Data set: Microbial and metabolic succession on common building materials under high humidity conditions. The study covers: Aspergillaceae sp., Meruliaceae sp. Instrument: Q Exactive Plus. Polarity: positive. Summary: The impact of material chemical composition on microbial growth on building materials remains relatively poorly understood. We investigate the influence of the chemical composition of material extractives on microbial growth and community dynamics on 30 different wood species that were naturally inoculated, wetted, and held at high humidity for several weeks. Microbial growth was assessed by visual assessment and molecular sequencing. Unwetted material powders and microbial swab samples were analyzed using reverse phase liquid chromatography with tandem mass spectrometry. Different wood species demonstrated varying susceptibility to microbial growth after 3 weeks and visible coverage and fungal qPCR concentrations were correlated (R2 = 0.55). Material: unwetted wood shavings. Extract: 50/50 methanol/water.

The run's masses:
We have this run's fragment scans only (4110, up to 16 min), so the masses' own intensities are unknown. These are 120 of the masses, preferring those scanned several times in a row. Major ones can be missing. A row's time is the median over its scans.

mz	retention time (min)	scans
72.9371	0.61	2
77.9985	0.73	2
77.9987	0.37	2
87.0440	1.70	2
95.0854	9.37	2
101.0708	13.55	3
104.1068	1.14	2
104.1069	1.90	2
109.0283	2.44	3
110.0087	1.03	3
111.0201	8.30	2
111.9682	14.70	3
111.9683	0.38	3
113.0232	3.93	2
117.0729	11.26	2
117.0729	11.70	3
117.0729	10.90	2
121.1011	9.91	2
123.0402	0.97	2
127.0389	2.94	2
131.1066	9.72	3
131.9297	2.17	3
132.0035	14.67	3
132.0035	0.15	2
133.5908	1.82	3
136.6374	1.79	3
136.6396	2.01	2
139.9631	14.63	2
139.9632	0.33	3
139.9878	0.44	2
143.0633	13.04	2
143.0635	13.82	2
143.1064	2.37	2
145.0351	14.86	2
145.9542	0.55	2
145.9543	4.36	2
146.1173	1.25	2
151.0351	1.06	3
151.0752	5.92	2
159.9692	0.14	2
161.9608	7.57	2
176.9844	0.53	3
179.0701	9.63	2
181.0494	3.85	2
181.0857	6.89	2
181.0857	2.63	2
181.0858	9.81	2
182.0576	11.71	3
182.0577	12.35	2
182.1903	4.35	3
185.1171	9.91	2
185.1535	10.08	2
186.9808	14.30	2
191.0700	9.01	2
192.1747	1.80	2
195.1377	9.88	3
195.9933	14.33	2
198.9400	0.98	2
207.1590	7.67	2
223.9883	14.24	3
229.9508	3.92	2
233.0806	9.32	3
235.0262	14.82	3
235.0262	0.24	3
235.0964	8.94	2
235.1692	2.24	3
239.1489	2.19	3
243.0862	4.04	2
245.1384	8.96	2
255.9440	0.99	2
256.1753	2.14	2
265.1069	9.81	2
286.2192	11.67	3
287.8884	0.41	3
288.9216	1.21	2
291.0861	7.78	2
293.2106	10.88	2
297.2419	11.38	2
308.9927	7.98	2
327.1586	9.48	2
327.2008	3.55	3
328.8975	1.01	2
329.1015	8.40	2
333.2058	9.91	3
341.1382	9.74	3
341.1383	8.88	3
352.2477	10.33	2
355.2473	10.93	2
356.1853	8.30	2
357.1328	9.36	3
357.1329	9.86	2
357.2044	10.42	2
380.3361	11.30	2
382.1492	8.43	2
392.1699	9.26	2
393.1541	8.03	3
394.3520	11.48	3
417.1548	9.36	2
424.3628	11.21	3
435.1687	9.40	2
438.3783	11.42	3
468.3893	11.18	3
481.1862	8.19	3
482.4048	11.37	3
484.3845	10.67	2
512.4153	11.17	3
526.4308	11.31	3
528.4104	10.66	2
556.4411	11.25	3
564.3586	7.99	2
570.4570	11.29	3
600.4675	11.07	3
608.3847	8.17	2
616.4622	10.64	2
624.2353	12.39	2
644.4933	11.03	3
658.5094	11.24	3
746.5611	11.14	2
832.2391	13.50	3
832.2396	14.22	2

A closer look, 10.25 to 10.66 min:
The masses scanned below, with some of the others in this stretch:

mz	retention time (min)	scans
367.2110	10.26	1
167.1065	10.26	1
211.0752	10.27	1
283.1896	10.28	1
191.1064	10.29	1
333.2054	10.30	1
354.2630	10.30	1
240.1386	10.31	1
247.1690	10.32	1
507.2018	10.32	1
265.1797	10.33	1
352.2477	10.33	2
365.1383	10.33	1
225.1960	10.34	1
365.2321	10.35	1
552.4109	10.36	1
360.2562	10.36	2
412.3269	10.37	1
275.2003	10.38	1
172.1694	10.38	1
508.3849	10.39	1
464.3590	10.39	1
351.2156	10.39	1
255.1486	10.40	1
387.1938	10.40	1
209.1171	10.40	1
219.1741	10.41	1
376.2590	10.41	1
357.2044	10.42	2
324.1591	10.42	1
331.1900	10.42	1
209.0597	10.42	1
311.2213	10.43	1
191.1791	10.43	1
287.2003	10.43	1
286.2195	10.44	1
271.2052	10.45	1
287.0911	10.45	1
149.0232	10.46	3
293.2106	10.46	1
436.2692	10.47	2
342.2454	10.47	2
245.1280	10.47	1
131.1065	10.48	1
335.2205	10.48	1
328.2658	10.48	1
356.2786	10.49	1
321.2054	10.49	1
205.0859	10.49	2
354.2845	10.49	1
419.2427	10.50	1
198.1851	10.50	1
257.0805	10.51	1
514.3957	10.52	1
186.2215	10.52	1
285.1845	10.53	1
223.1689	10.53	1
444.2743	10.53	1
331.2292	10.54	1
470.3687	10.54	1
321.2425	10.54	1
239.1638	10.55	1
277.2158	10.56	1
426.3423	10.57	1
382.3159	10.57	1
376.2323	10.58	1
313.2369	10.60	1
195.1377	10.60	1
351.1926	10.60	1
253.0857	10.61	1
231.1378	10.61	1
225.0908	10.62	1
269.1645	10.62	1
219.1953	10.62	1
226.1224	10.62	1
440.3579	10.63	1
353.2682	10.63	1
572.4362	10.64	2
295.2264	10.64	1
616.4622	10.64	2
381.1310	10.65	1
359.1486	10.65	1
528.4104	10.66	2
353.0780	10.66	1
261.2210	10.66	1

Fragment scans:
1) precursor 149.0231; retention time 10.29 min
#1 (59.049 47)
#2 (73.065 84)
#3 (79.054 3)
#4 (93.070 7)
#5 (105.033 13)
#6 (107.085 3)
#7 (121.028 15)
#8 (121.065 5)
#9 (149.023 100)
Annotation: Best ion formula, uncertain: C8H5O3+. This spectrum alone may not be enough to confirm it.

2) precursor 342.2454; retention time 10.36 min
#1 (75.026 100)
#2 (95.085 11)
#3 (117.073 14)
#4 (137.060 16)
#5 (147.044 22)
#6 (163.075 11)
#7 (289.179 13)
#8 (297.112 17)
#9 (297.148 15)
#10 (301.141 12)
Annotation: Best ion formula, uncertain: C19H36NO2S+. A better scan would help confirm this.
Peaks:
  163.075 C10H11O2+
  137.060 C8H9O2+
  117.073 C6H13S+
  95.085 C7H11+
  75.026 C3H7S+

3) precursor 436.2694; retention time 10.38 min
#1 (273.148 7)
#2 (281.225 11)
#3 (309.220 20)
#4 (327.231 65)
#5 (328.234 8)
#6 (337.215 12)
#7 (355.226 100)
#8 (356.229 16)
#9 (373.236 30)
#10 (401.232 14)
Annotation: [M+NH4]+ of C24H34O6; a weak lead is CC(C)C1=CC23CCC4C(C)(C(=O)O)CCCC4(C)C2CC1C(C(=O)O)C3C(=O)O or something close to it.
Ranked candidates for C24H34O6 [M+NH4]+:
  CC(C)C1=CC23CCC4C(C)(C(=O)O)CCCC4(C)C2CC1C(C(=O)O)C3C(=O)O (36%)
  CC(C)C1=CC23CCC4C(C)(C(=O)O)CCCC4(C)C2CC1C(OC=O)C3C(=O)O (6%)
  CC(C)C12C=C3C(CC4C(C)(C(=O)O)CCCC4(C)C3CC1)C(C(=O)O)C2C(=O)O (4%)
  not listed (54%)
Peaks:
  401.232 C24H33O5+
  373.236 C23H33O4+
  355.226 C23H31O3+
  337.215 C23H29O2+
  327.231 C22H31O2+
  309.220 C22H29O+
  281.225 C21H29+
  273.148 C17H21O3+

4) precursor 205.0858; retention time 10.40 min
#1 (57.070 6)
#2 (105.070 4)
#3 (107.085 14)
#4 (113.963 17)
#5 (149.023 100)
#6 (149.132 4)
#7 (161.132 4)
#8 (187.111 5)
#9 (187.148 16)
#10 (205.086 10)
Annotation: Ion formula C12H13O3+; adduct and structure open.
Ranked candidates for C12H14O4 [M+H-H2O]+:
  Diethyl phthalate, CCOC(=O)c1ccccc1C(=O)OCC (29%)
  Monobutyl phthalate, CCCCOC(=O)c1ccccc1C(=O)O (6%)
  not listed (65%)
Peaks:
  205.086 precursor
  149.023 C8H5O3+
  107.085 C8H11+
  105.070 C8H9+
  57.070 C4H9+

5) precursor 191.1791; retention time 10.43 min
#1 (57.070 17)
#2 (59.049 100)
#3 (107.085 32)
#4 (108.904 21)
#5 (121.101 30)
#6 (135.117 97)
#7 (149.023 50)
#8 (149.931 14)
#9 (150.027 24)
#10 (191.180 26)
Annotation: Best ion formula, uncertain: C14H23+. A better scan would help confirm this.

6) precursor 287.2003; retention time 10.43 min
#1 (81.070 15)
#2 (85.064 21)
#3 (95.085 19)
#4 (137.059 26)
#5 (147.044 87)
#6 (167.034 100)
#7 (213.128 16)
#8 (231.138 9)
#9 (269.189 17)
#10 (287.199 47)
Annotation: Best ion formula, uncertain: C19H27O2+.
Peaks:
  287.199 precursor
  269.189 C19H25O+
  231.138 C15H19O2+
  213.128 C15H17O+
  147.044 C9H7O2+
  137.059 C8H9O2+
  95.085 C7H11+
  85.064 C5H9O+
  81.070 C6H9+

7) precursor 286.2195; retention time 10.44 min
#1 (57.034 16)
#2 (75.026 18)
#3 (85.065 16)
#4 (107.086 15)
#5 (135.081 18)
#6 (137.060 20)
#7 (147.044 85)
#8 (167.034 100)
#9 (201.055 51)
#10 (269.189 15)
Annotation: Low-mass fragments fit 57.034 C3H5O+. Formula: undetermined. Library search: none.

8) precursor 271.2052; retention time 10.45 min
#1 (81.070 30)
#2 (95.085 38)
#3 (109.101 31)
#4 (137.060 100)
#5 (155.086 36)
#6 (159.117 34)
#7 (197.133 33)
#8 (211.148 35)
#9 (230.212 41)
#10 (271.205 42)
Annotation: Ion formula C19H27O+; adduct and structure open.
Ranked candidates for C19H28O2 [M+H-H2O]+:
  Dehydroepiandrosterone, CC12CCC3C(CC=C4CC(O)CCC43C)C1CCC2=O (41%)
  CC1(C(=O)O)CCCC2(C)C3CCC4C=CC3(CCC12)C4 (9%)
  Xylarilongipin A, CC12CCC3(CC1)C(=CC1OCC4(O)CCCC3(C)C14)C2 (3%)
  not listed (47%)
Peaks:
  271.205 precursor
  211.148 C16H19+
  197.133 C15H17+
  159.117 C12H15+
  155.086 C12H11+
  109.101 C8H13+
  95.085 C7H11+
  81.070 C6H9+

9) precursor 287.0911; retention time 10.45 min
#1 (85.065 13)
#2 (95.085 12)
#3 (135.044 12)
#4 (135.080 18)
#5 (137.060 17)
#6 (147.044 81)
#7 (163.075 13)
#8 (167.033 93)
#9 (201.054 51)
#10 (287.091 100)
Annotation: Likely Sakuranetin, COc1cc(O)c2c(c1)OC(c1ccc(O)cc1)CC2=O or a close isomer (C16H14O5, [M+H]+).
Ranked candidates for C16H14O5 [M+H]+:
  Sakuranetin, COc1cc(O)c2c(c1)OC(c1ccc(O)cc1)CC2=O (44%)
  COc1cc(O)cc2c1C(=O)CC(c1ccc(O)cc1)O2 (14%)
  Helichrysetin, COc1cc(O)cc(O)c1C(=O)C=Cc1ccc(O)cc1 (10%)
  not listed (32%)
Peaks:
  287.091 precursor
  201.054 C12H9O3+
  167.033 C8H7O4+
  163.075 C10H11O2+
  147.044 C9H7O2+
  137.060 C8H9O2+
  135.080 C9H11O+
  135.044 C8H7O2+
  85.065 C5H9O+

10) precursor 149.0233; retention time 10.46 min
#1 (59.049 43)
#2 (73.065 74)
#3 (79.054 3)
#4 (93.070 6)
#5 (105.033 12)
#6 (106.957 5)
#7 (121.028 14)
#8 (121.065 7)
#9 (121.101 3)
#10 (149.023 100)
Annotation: Ion formula C8H5O3+; adduct and structure open. Possibly formed in the source.

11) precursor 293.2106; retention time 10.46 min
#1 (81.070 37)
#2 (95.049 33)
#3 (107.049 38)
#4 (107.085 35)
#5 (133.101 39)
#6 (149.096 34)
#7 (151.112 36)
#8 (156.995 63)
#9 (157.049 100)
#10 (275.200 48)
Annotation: Ion formula C18H29O3+; adduct and structure open.
Ranked candidates for C18H28O3 [M+H]+:
  FA 18:4+1O, CCC=CCC1C(=O)C=CC1CCCCCCCC(=O)O (7%)
  not listed (93%)
Peaks:
  275.200 C18H27O2+
  151.112 C10H15O+
  149.096 C10H13O+
  133.101 C10H13+
  107.085 C8H11+
  107.049 C7H7O+
  95.049 C6H7O+
  81.070 C6H9+

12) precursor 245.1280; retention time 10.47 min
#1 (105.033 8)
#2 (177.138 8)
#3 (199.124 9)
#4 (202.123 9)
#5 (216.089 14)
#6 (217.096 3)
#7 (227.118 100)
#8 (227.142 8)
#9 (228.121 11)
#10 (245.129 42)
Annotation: Ion formula C14H17N2O2+; adduct and structure open.
Peaks:
  245.129 precursor
  227.118 C14H15N2O+
  216.089 C12H12N2O2+•
  202.123 C13H16NO+
  199.124 C13H15N2+
  105.033 C7H5O+

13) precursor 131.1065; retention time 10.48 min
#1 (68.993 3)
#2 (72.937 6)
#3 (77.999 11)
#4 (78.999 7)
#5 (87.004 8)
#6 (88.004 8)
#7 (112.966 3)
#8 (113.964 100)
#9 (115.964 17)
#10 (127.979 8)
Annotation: Best ion formula, uncertain: C7H15O2+. This spectrum alone may not be enough to confirm it. Much of the strong signal is not assigned to this ion.

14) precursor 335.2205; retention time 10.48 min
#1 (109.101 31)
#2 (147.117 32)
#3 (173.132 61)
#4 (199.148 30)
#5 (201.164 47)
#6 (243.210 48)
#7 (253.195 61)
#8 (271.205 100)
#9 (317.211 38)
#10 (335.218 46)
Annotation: Ion C20H31O4+, likely [M+H]+ of C20H30O4; structure open.
Peaks:
  335.218 precursor
  317.211 C20H29O3+
  271.205 C19H27O+
  253.195 C19H25+
  243.210 C18H27+
  201.164 C15H21+
  199.148 C15H19+
  173.132 C13H17+
  147.117 C11H15+
  109.101 C8H13+

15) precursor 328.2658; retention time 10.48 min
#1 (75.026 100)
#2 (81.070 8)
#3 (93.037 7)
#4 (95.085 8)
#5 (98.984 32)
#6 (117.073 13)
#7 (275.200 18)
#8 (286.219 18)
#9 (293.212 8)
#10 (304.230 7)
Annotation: Losses from the precursor: C3H6 to 286.219. Low-mass fragments fit 95.085 C7H11+, 81.070 C6H9+. Formula: undetermined. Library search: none.

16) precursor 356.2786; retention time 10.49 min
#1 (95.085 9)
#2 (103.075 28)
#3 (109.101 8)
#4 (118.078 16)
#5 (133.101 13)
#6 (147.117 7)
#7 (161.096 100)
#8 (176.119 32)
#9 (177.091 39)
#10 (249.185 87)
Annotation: Tentatively 1,4-bis(2-tert-butylperoxypropan-2-yl)benzene, CC(C)(C)OOC(C)(C)c1ccc(C(C)(C)OOC(C)(C)C)cc1 (C20H34O4, [M+NH4]+).
Ranked candidates for C20H34O4 [M+NH4]+:
  1,4-bis(2-tert-butylperoxypropan-2-yl)benzene, CC(C)(C)OOC(C)(C)c1ccc(C(C)(C)OOC(C)(C)C)cc1 (53%)
  not listed (47%)
Peaks:
  177.091 C11H13O2+
  176.119 C12H16O+•
  161.096 C11H13O+
  147.117 C11H15+
  133.101 C10H13+
  118.078 C9H10+•
  109.101 C8H13+
  103.075 C5H11O2+
  95.085 C7H11+

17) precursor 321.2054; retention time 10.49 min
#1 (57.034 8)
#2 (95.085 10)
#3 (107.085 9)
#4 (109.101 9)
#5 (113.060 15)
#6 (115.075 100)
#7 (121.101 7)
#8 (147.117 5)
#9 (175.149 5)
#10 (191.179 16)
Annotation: Ion C19H29O4+, likely [M+H]+ of C19H28O4; structure open.
Peaks:
  191.179 C14H23+
  175.149 C13H19+
  147.117 C11H15+
  121.101 C9H13+
  115.075 C6H11O2+
  113.060 C6H9O2+
  109.101 C8H13+
  107.085 C8H11+
  95.085 C7H11+
  57.034 C3H5O+

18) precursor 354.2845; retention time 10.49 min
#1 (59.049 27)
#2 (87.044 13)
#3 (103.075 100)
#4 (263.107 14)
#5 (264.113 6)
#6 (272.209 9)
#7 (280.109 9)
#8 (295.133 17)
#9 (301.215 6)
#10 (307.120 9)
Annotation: Best ion formula, uncertain: C17H40NO6+.
Ranked candidates for C17H36O6 [M+NH4]+:
  1,7-bis[2-(2-methoxyethoxy)ethoxy]heptane, COCCOCCOCCCCCCCOCCOCCOC (13%)
  CCCCCCOCCOCCOCCOCCOCCOC (4%)
  COCCOCCOCCOCCOCCOCCCC(C)C (3%)
  not listed (80%)
Peaks:
  103.075 C5H11O2+
  87.044 C4H7O2+
  59.049 C3H7O+

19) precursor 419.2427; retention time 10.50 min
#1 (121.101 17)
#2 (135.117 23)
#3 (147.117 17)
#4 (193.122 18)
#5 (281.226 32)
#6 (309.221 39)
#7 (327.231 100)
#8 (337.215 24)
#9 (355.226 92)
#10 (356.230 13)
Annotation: Elutes with scan 3, and the two masses fit one molecule, C24H34O6, as [M+NH4]+ there and [M+H]+ here. Tentatively CC(C)C1=CC23CCC4C(C)(C(=O)O)CCCC4(C)C2CC1C(C(=O)O)C3C(=O)O (C24H34O6, [M+H]+).
Ranked candidates for C24H34O6 [M+H]+:
  CC(C)C1=CC23CCC4C(C)(C(=O)O)CCCC4(C)C2CC1C(C(=O)O)C3C(=O)O (55%)
  CC(C)C12C=C3C(CC4C(C)(C(=O)O)CCCC4(C)C3CC1)C(C(=O)O)C2C(=O)O (7%)
  CC(C)C1=CC23CCC4C(C)(C(=O)O)CCCC4(C)C2CC1C(OC=O)C3OC=O (5%)
  CC(C)C1=CC23CCC4C(C)(C(=O)O)CCCC4(C)C2CC1C(OC=O)C3C(=O)O (5%)
  not listed (28%)
Peaks:
  355.226 C23H31O3+
  337.215 C23H29O2+
  327.231 C22H31O2+
  309.221 C22H29O+
  281.226 C21H29+
  193.122 C12H17O2+
  147.117 C11H15+
  135.117 C10H15+
  121.101 C9H13+

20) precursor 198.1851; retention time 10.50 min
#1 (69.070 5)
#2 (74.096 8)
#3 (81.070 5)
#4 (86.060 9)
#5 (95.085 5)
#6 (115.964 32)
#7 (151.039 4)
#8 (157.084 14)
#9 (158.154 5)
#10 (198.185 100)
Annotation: Ion C12H24NO+, likely [M+H]+ of C12H23NO; structure open.

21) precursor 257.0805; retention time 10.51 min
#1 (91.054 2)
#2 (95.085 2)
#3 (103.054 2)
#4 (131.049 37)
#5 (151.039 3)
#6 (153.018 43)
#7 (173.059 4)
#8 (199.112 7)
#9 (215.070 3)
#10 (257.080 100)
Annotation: Tentative: Pinocembrin (C15H12O4, [M+H]+), Oc1cc(O)cc2c1C(=O)CC(c1ccccc1)O2, or a close isomer. Belongs to Phenylpropanoids and polyketides / Flavonoids.
Peaks:
  257.080 precursor
  215.070 C13H11O3+
  173.059 C11H9O2+
  153.018 C7H5O4+
  151.039 C8H7O3+
  131.049 C9H7O+
  103.054 C8H7+

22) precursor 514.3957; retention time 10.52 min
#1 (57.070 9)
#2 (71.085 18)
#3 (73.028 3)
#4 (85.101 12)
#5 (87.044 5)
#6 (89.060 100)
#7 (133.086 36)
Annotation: Ion C25H56NO9+, likely [M+NH4]+ of C25H52O9; structure open. Class: Organooxygen compounds.
Ranked candidates for C25H52O9 [M+NH4]+:
  CCCCCCCCCOCCOCCOCCOCCOCCOCCOCCOCCO (46%)
  CC(C)CCCCCCOCCOCCOCCOCCOCCOCCOCCOCCO (in silico) (3%)
  not listed (51%)
Peaks:
  133.086 C6H13O3+
  89.060 C4H9O2+
  87.044 C4H7O2+
  85.101 C6H13+
  71.085 C5H11+
  57.070 C4H9+

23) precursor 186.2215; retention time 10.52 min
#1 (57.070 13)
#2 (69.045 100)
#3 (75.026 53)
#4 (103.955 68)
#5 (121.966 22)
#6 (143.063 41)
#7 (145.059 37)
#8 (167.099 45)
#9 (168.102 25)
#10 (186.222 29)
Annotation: Best ion formula, uncertain: C12H28N+. A better scan would help confirm this. Much of the strong signal is not assigned to this ion.

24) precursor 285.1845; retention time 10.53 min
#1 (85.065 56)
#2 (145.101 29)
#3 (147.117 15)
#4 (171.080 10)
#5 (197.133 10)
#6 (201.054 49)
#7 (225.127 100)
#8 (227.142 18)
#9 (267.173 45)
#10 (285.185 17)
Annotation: Ion formula C19H25O2+; adduct and structure open.
Peaks:
  285.185 precursor
  267.173 C19H23O+
  227.142 C16H19O+
  225.127 C16H17O+
  197.133 C15H17+
  171.080 C12H11O+
  147.117 C11H15+
  145.101 C11H13+
  85.065 C5H9O+

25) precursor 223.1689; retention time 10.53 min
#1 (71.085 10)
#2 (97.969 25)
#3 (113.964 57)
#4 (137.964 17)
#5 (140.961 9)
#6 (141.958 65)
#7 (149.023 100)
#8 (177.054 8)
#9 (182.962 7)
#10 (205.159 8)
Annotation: Ion formula C14H23O2+; adduct and structure open. A better scan would help confirm this. Much of the strong signal is not assigned to this ion.

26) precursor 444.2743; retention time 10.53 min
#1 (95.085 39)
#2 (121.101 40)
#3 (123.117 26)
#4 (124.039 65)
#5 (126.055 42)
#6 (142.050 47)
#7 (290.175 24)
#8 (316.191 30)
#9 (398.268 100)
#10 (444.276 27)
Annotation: Tentatively CC(C)C1=CC23CCC4C(C)(C(=O)O)CCCC4(C)C2CC1C1C(=O)N(CCO)C(=O)C13 (C26H37NO5, [M+H]+).
Ranked candidates for C26H37NO5 [M+H]+:
  CC(C)C1=CC23CCC4C(C)(C(=O)O)CCCC4(C)C2CC1C1C(=O)N(CCO)C(=O)C13 (51%)
  not listed (49%)
Peaks:
  444.276 precursor
  398.268 C25H36NO3+
  316.191 C19H26NO3+
  290.175 C17H24NO3+
  142.050 C6H8NO3+
  126.055 C6H8NO2+
  124.039 C6H6NO2+
  123.117 C9H15+
  121.101 C9H13+
  95.085 C7H11+

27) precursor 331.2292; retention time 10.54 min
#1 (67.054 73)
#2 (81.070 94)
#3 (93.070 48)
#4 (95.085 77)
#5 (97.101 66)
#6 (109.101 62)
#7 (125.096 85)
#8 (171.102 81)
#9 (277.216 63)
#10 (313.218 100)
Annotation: Losses from the precursor: H2O to 313.218. Low-mass fragments fit 171.102 C9H15O3+, 109.101 C8H13+, 97.101 C7H13+, 95.085 C7H11+, 93.070 C7H9+, 81.070 C6H9+, 67.054 C5H7+. Ranked ion formulas (unconfirmed): C18H35O3S+ 0.33. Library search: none. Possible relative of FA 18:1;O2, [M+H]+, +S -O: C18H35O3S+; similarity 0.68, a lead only.

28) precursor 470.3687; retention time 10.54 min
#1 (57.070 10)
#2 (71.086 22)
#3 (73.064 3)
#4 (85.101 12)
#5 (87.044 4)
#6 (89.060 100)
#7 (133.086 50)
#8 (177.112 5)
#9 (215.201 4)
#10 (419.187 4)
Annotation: [M+NH4]+ of C23H48O8; a weak lead is CCCCCCCCCOCCOCCOCCOCCOCCOCCOCCO or something close to it. Class: Organooxygen compounds.
Ranked candidates for C23H48O8 [M+NH4]+:
  CCCCCCCCCOCCOCCOCCOCCOCCOCCOCCO (41%)
  CCC(C)CCCCCOCCOCCOCCOCCOCCOCCOCCO (in silico) (3%)
  CC(C)CCCCCCOCCOCCOCCOCCOCCOCCOCCO (in silico) (3%)
  not listed (53%)
Peaks:
  177.112 C8H17O4+
  133.086 C6H13O3+
  89.060 C4H9O2+
  85.101 C6H13+
  71.086 C5H11+
  57.070 C4H9+

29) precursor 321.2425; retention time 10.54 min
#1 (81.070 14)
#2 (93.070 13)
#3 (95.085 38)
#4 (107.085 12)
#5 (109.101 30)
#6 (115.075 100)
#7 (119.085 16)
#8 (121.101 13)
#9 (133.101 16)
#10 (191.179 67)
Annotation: Ion C20H33O3+, likely [M+H]+ of C20H32O3; structure open.
Peaks:
  191.179 C14H23+
  133.101 C10H13+
  121.101 C9H13+
  119.085 C9H11+
  115.075 C6H11O2+
  109.101 C8H13+
  107.085 C8H11+
  95.085 C7H11+
  93.070 C7H9+
  81.070 C6H9+

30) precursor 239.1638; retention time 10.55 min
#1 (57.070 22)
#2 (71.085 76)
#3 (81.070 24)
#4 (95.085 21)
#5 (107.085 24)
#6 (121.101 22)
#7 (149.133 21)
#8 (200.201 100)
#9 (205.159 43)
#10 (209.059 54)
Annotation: Best ion formula, uncertain: C14H23O3+. A better scan would help confirm this.
Peaks:
  149.133 C11H17+
  121.101 C9H13+
  107.085 C8H11+
  95.085 C7H11+
  81.070 C6H9+
  71.085 C5H11+
  57.070 C4H9+

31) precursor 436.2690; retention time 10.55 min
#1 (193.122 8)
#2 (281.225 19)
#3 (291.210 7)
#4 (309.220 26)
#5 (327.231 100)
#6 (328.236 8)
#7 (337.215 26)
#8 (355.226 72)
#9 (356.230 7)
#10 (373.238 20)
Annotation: Ion C24H38NO6+, likely [M+NH4]+ of C24H34O6; structure open.
Ranked candidates for C24H34O6 [M+NH4]+:
  CC(C)C1=CC23CCC4C(C)(C(=O)O)CCCC4(C)C2CC1C(C(=O)O)C3C(=O)O (41%)
  CC(C)C1=CC23CCC4C(C)(C(=O)O)CCCC4(C)C2CC1C(OC=O)C3C(=O)O (11%)
  CC(C)C12C=C3C(CC4C(C)(C(=O)O)CCCC4(C)C3CC1)C(C(=O)O)C2C(=O)O (7%)
  CC(C)C1=CC23CCC4C(C)(C(=O)O)CCCC4(C)C2CC1C(OC=O)C3OC=O (4%)
  O=C(O)C1(CCCCCc2cc(O)c(O)cc2CCCCCC2(C(=O)O)CC2)CC1 (3%)
  not listed (34%)
Peaks:
  373.238 C23H33O4+
  355.226 C23H31O3+
  337.215 C23H29O2+
  327.231 C22H31O2+
  309.220 C22H29O+
  291.210 C22H27+
  281.225 C21H29+
  193.122 C12H17O2+

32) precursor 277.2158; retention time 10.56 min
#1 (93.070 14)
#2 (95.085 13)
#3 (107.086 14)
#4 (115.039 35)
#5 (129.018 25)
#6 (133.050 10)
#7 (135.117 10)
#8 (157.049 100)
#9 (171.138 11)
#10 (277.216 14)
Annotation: Ion formula C18H29O2+; adduct and structure open. Much of the strong signal is not assigned to this ion.

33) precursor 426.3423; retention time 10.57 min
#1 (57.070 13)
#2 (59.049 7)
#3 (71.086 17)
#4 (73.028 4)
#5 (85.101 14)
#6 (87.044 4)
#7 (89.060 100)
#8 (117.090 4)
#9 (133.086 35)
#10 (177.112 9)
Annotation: [M+NH4]+ of C21H44O7; a weak lead is CCCCCCCCCOCCOCCOCCOCCOCCOCCO or something close to it. Class: Organooxygen compounds.
Ranked candidates for C21H44O7 [M+NH4]+:
  CCCCCCCCCOCCOCCOCCOCCOCCOCCO (37%)
  CC(C)CCCCCCOCCOCCOCCOCCOCCOCCO (in silico) (4%)
  not listed (59%)
Peaks:
  177.112 C8H17O4+
  133.086 C6H13O3+
  89.060 C4H9O2+
  85.101 C6H13+
  73.028 C3H5O2+
  71.086 C5H11+
  59.049 C3H7O+
  57.070 C4H9+

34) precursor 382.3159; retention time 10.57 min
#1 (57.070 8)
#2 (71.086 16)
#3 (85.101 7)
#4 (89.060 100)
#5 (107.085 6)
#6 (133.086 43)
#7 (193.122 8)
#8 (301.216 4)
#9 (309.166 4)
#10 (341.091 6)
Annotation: [M+NH4]+ of C19H40O6; a weak lead is 3,6,9,12,15-Pentaoxatetracosan-1-ol, CCCCCCCCCOCCOCCOCCOCCOCCO or something close to it. Class: Organooxygen compounds.
Ranked candidates for C19H40O6 [M+NH4]+:
  3,6,9,12,15-Pentaoxatetracosan-1-ol, CCCCCCCCCOCCOCCOCCOCCOCCO (37%)
  CCC(C)CCCCCOCCOCCOCCOCCOCCO (7%)
  CCCCCCC(C)COCCOCCOCCOCCOCCO (7%)
  CCCC(C)CCCCOCCOCCOCCOCCOCCO (5%)
  CCCCCC(C)CCOCCOCCOCCOCCOCCO (5%)
  not listed (39%)
Peaks:
  193.122 C12H17O2+
  133.086 C6H13O3+
  107.085 C8H11+
  89.060 C4H9O2+
  85.101 C6H13+
  71.086 C5H11+
  57.070 C4H9+

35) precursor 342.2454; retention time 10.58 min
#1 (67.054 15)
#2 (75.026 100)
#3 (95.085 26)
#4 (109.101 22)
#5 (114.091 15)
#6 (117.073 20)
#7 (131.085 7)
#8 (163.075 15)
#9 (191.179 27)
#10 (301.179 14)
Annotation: Best ion formula, uncertain: C19H36NO2S+. A better scan would help confirm this.
Peaks:
  191.179 C14H23+
  163.075 C10H11O2+
  131.085 C10H11+
  117.073 C6H13S+
  114.091 C6H12NO+
  109.101 C8H13+
  95.085 C7H11+
  75.026 C3H7S+
  67.054 C5H7+

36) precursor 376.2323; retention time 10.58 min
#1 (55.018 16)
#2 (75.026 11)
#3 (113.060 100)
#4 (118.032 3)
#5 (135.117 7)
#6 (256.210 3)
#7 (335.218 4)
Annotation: Low-mass fragments fit 135.117 C10H15+, 55.018 C3H3O+. Ranked ion formulas (unconfirmed): C18H34NO7+ 0.34; C22H34NO2S+ 0.18. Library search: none.

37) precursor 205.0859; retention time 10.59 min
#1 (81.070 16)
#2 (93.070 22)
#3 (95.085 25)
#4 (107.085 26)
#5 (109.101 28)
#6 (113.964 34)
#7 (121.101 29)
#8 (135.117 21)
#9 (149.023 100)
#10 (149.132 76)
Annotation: Tentatively Monobutyl phthalate, CCCCOC(=O)c1ccccc1C(=O)O (C12H14O4, [M+H-H2O]+). Class: Benzene and substituted derivatives.
Ranked candidates for C12H14O4 [M+H-H2O]+:
  Monobutyl phthalate, CCCCOC(=O)c1ccccc1C(=O)O (54%)
  not listed (46%)
Peaks:
  149.023 C8H5O3+
  121.101 C9H13+
  107.085 C8H11+
  93.070 C7H9+
  81.070 C6H9+

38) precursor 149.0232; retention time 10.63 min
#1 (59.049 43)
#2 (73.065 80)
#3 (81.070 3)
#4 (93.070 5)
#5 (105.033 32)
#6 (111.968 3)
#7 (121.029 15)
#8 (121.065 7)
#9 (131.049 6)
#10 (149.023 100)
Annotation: Best ion formula, uncertain: C8H5O3+. Possibly formed in the source.

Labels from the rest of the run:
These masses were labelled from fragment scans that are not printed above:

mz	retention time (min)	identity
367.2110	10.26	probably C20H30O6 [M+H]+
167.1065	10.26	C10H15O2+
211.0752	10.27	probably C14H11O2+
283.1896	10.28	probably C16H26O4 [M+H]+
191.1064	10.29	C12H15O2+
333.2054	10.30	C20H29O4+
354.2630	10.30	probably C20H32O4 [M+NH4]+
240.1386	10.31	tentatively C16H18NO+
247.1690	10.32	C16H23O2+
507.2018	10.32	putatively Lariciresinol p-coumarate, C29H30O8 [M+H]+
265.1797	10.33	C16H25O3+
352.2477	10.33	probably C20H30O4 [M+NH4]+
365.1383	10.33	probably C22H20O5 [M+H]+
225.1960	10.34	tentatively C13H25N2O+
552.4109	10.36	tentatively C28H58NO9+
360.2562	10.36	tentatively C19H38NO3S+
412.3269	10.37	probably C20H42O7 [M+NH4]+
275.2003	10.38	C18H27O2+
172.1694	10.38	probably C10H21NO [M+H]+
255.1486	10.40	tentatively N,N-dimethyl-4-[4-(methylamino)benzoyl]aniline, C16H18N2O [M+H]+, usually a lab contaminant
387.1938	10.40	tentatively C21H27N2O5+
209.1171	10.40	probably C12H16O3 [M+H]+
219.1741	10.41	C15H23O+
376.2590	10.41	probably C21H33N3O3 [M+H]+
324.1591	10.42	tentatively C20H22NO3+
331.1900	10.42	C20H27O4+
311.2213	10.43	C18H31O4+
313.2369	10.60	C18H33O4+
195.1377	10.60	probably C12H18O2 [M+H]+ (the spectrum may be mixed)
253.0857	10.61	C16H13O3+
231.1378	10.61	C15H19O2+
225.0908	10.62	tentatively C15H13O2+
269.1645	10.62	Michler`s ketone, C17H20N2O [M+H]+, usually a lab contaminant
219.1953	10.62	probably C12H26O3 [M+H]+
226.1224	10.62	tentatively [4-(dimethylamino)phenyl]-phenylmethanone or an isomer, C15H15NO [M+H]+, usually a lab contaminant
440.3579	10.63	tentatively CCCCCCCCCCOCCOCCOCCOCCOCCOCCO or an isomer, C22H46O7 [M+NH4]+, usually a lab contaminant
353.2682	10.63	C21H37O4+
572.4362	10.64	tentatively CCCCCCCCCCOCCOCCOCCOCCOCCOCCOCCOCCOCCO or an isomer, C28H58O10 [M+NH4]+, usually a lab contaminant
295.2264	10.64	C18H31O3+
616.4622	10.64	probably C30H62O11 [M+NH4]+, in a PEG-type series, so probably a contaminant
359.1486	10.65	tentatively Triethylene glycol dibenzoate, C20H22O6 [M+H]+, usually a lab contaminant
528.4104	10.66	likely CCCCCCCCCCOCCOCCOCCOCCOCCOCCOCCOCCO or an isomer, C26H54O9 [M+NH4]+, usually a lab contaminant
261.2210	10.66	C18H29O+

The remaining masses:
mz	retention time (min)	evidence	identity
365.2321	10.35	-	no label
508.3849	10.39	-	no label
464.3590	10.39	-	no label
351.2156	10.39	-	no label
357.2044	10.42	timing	probably [M+Na]+ of the molecule that gives 335.2205 (C20H30O4)
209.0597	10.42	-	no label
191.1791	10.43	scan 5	tentatively C14H23+
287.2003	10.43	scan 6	tentatively C19H27O2+
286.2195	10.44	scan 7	no label
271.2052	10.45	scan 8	C19H27O+
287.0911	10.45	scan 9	likely Sakuranetin or an isomer, C16H14O5 [M+H]+
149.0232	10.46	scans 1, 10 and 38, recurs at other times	tentatively C8H5O3+ (perhaps background, or a peak's tail)
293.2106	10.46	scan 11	C18H29O3+
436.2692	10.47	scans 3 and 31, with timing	probably [M+NH4]+ of the molecule that gives 419.2427 (C24H34O6)
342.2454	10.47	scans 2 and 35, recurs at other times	tentatively C19H36NO2S+ (perhaps background, or a peak's tail)
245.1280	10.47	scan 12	C14H17N2O2+
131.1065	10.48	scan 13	tentatively C7H15O2+ (the spectrum may be mixed)
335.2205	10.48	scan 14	probably C20H30O4 [M+H]+
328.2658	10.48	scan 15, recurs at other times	no label (perhaps background, or a peak's tail)
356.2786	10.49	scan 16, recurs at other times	tentatively 1,4-bis(2-tert-butylperoxypropan-2-yl)benzene, C20H34O4 [M+NH4]+, usually a lab contaminant (perhaps background, or a peak's tail)
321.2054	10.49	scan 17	probably C19H28O4 [M+H]+
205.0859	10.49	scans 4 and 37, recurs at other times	tentatively Monobutyl phthalate, C12H14O4 [M+H-H2O]+, usually a lab contaminant (perhaps background, or a peak's tail)
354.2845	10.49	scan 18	tentatively C17H40NO6+
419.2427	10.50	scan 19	tentatively CC(C)C1=CC23CCC4C(C)(C(=O)O)CCCC4(C)C2CC1C(C(=O)O)C3C(=O)O, C24H34O6 [M+H]+
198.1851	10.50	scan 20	probably C12H23NO [M+H]+
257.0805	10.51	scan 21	tentatively Pinocembrin or an isomer, C15H12O4 [M+H]+
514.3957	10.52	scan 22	probably C25H52O9 [M+NH4]+
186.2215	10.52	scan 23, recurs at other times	tentatively C12H28N+ (the spectrum may be mixed) (perhaps background, or a peak's tail)
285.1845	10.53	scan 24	C19H25O2+
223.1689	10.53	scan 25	probably C14H23O2+ (the spectrum may be mixed)
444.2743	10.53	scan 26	tentatively CC(C)C1=CC23CCC4C(C)(C(=O)O)CCCC4(C)C2CC1C1C(=O)N(CCO)C(=O)C13, C26H37NO5 [M+H]+
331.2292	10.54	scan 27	no label
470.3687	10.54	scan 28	tentatively CCCCCCCCCOCCOCCOCCOCCOCCOCCOCCO or an isomer, C23H48O8 [M+NH4]+, usually a lab contaminant
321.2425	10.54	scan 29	probably C20H32O3 [M+H]+
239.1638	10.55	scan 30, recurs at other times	tentatively C14H23O3+ (perhaps background, or a peak's tail)
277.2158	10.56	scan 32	probably C18H29O2+ (the spectrum may be mixed)
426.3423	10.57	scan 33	tentatively CCCCCCCCCOCCOCCOCCOCCOCCOCCO or an isomer, C21H44O7 [M+NH4]+, usually a lab contaminant
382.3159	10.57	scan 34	tentatively 3,6,9,12,15-Pentaoxatetracosan-1-ol or an isomer, C19H40O6 [M+NH4]+, usually a lab contaminant
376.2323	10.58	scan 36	no label
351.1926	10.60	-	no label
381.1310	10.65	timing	probably [M+Na]+ of the molecule that gives 359.1486 (tentatively Triethylene glycol dibenzoate), usually a lab contaminant
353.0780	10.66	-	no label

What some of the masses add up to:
- At 10.48 min, 2 masses probably come from one molecule, C20H30O4: 335.2205 [M+H]+ and 357.2044 [M+Na]+.
- At 10.50 min, 2 masses probably come from one molecule, tentatively CC(C)C1=CC23CCC4C(C)(C(=O)O)CCCC4(C)C2CC1C(C(=O)O)C3C(=O)O (C24H34O6): 419.2427 [M+H]+ and 436.2692 [M+NH4]+.
- At 10.65 min, 2 masses probably come from one molecule, tentatively Triethylene glycol dibenzoate (C20H22O6), usually a lab contaminant: 359.1486 [M+H]+ and 381.1310 [M+Na]+.